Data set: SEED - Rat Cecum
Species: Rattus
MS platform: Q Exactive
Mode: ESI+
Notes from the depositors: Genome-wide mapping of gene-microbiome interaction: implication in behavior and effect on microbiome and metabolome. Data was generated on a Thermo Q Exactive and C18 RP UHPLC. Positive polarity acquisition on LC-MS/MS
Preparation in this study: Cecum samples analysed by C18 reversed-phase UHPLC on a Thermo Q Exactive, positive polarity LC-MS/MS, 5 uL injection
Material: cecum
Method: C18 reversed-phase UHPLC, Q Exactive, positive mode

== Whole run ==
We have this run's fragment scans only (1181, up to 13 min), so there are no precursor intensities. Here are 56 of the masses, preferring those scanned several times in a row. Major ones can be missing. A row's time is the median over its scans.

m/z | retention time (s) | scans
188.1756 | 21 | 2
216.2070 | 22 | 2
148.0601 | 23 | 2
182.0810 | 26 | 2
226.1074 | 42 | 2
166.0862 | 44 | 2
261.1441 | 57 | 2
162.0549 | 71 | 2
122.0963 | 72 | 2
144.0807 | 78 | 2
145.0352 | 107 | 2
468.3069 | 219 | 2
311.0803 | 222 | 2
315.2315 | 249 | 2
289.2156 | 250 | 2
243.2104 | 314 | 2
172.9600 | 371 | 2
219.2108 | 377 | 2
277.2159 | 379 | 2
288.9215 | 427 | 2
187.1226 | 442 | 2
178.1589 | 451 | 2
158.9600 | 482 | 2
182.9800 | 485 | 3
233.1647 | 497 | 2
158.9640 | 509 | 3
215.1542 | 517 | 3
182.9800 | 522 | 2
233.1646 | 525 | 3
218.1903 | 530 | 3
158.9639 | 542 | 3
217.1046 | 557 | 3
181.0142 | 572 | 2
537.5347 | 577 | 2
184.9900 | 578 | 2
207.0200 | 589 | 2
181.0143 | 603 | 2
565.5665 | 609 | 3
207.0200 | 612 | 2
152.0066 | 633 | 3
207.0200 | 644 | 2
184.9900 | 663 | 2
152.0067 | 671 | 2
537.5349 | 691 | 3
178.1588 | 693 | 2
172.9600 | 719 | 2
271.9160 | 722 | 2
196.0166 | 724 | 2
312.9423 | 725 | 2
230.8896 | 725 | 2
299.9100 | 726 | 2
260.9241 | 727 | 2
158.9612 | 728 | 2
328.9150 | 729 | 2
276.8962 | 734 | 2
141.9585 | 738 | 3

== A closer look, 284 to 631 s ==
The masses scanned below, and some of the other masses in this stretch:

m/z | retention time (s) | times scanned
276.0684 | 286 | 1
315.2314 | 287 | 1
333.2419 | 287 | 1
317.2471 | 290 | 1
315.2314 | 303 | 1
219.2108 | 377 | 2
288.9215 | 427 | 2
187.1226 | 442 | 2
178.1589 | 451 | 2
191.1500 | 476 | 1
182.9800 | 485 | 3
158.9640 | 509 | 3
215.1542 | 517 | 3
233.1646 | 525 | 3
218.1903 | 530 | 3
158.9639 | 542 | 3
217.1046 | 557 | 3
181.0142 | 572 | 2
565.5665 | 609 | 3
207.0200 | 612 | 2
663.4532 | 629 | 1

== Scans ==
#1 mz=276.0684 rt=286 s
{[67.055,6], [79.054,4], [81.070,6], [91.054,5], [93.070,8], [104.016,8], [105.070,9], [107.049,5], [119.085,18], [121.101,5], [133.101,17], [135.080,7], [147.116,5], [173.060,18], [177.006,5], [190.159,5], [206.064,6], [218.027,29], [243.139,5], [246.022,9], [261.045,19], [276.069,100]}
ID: Best ion formula, uncertain: C14H14NO3S+. A better scan would help confirm this.
Peak assignments: 67.055 = C5H7+ | 79.054 = C6H7+ | 81.070 = C6H9+ | 91.054 = C7H7+ | 93.070 = C7H9+ | 104.016 = C3H6NOS+ | 105.070 = C8H9+ | 107.049 = C7H7O+ | 119.085 = C9H11+ | 135.080 = C9H11O+ | 173.060 = C11H9O2+ | 206.064 = C11H12NOS+ (C3H2O2 lost) | 218.027 = C11H8NO2S+ (C3H6O lost) | 246.022 = C12H8NO3S+ (C2H6 lost) | 261.045 = C13H11NO3S+• | 276.069 = precursor

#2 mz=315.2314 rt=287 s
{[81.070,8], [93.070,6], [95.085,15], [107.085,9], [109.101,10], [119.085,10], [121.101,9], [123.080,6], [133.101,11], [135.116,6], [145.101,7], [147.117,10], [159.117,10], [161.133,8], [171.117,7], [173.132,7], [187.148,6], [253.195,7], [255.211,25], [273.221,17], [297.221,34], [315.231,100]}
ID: Ion formula C21H31O2+; adduct and structure open. Class: Steroids and steroid derivatives.
Peak assignments: 81.070 = C6H9+ | 93.070 = C7H9+ | 95.085 = C7H11+ | 107.085 = C8H11+ | 109.101 = C8H13+ | 119.085 = C9H11+ | 121.101 = C9H13+ | 123.080 = C8H11O+ | 133.101 = C10H13+ | 135.116 = C10H15+ | 145.101 = C11H13+ | 147.117 = C11H15+ | 159.117 = C12H15+ | 161.133 = C12H17+ | 171.117 = C13H15+ | 173.132 = C13H17+ | 187.148 = C14H19+ | 253.195 = C19H25+ (C2H6O2 lost) | 255.211 = C19H27+ (C2H4O2 lost) | 273.221 = C19H29O+ (C2H2O lost) | 297.221 = C21H29O+ (H2O lost) | 315.231 = precursor

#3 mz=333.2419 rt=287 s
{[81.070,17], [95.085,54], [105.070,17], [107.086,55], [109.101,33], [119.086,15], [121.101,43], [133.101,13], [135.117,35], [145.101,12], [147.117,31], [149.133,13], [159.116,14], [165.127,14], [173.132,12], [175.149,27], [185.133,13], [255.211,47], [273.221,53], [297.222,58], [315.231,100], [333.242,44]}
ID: Likely formula C21H32O3 ([M+H]+, ion C21H33O3+).
Peak assignments: 81.070 = C6H9+ | 95.085 = C7H11+ | 105.070 = C8H9+ | 107.086 = C8H11+ | 109.101 = C8H13+ | 119.086 = C9H11+ | 121.101 = C9H13+ | 133.101 = C10H13+ | 135.117 = C10H15+ | 145.101 = C11H13+ | 147.117 = C11H15+ | 149.133 = C11H17+ | 159.116 = C12H15+ | 165.127 = C11H17O+ | 173.132 = C13H17+ | 175.149 = C13H19+ | 185.133 = C14H17+ | 255.211 = C19H27+ (C2H6O3 lost) | 273.221 = C19H29O+ (C2H4O2 lost) | 297.222 = C21H29O+ (2 H2O lost) | 315.231 = C21H31O2+ (H2O lost) | 333.242 = precursor
Structure candidates for C21H32O3 [M+H]+, most likely first: Alfaxalone, CC(=O)C1CCC2C3CCC4CC(O)CCC4(C)C3C(=O)CC12C: 24% | CC(=O)C1CCC2C3CCC4CCC(O)CC4(C)C3C(=O)CC12C: 6% | CC(=O)C1CCC2C3CCC4CCCC(O)C4(C)C3C(=O)CC12C: 5% | CC(=O)C1CCC2C3CCC4CC(O)C(=O)CC4(C)C3CCC12C: 5% | CC(=O)C1CCC2(C)C(CCC3C4CCC(=O)OC4(C)CCC32)C1 (in silico): 3% | none of these: 57%

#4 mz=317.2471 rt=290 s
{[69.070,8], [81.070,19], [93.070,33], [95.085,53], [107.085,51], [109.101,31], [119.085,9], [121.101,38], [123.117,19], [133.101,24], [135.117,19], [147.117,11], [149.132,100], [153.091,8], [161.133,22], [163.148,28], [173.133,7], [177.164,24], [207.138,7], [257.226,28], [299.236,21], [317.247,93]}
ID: Ion formula C21H33O2+; adduct and structure open.
Peak assignments: 69.070 = C5H9+ | 81.070 = C6H9+ | 93.070 = C7H9+ | 95.085 = C7H11+ | 107.085 = C8H11+ | 109.101 = C8H13+ | 119.085 = C9H11+ | 121.101 = C9H13+ | 123.117 = C9H15+ | 133.101 = C10H13+ | 135.117 = C10H15+ | 147.117 = C11H15+ | 149.132 = C11H17+ | 153.091 = C9H13O2+ | 161.133 = C12H17+ | 163.148 = C12H19+ | 173.133 = C13H17+ | 177.164 = C13H21+ | 207.138 = C13H19O2+ | 257.226 = C19H29+ (C2H4O2 lost) | 317.247 = precursor

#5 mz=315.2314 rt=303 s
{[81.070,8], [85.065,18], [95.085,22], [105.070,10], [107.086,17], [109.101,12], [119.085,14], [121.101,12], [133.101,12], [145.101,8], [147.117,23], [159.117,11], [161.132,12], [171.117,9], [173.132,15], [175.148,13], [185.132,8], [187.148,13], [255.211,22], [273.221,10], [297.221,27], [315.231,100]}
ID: Ion formula C21H31O2+; adduct and structure open. Class: Steroids and steroid derivatives.
Peak assignments: 81.070 = C6H9+ | 85.065 = C5H9O+ | 95.085 = C7H11+ | 105.070 = C8H9+ | 107.086 = C8H11+ | 109.101 = C8H13+ | 119.085 = C9H11+ | 121.101 = C9H13+ | 133.101 = C10H13+ | 145.101 = C11H13+ | 147.117 = C11H15+ | 159.117 = C12H15+ | 161.132 = C12H17+ | 171.117 = C13H15+ | 173.132 = C13H17+ | 175.148 = C13H19+ | 185.132 = C14H17+ | 187.148 = C14H19+ | 255.211 = C19H27+ (C2H4O2 lost) | 273.221 = C19H29O+ (C2H2O lost) | 297.221 = C21H29O+ (H2O lost) | 315.231 = precursor

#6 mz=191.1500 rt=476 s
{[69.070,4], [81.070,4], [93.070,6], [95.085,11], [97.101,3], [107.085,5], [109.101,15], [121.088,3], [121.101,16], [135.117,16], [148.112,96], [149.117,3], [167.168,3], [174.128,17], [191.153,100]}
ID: Low-mass fragments fit 109.101 C8H13+, 95.085 C7H11+.

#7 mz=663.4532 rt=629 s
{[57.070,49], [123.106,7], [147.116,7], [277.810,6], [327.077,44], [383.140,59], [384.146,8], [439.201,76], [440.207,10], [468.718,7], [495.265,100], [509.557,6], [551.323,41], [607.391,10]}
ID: Losses from the precursor: C4H8 to 607.391. Low-mass fragments fit 57.070 C4H9+.

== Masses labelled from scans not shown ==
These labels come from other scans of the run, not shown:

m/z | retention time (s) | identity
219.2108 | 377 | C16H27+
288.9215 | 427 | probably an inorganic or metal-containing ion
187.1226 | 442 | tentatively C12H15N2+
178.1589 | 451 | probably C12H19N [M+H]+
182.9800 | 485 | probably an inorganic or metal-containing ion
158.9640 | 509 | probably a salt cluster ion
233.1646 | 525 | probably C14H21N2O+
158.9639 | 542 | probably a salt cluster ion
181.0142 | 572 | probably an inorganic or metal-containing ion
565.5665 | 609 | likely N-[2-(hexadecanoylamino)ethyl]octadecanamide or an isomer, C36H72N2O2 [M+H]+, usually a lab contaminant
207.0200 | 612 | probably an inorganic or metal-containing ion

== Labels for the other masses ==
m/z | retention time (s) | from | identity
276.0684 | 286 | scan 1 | tentatively C14H14NO3S+
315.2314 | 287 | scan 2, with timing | probably [M+H-H2O]+ of the molecule that gives 333.2419 (C21H32O3)
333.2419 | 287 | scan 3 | probably C21H32O3 [M+H]+
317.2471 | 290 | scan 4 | C21H33O2+
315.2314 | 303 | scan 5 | C21H31O2+
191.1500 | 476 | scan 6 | no label
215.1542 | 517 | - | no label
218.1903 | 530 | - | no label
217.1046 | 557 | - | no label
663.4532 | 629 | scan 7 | no label

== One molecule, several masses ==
- At 287 s, 2 masses probably come from one molecule, C21H32O3: 333.2419 [M+H]+ and 315.2314 [M+H-H2O]+.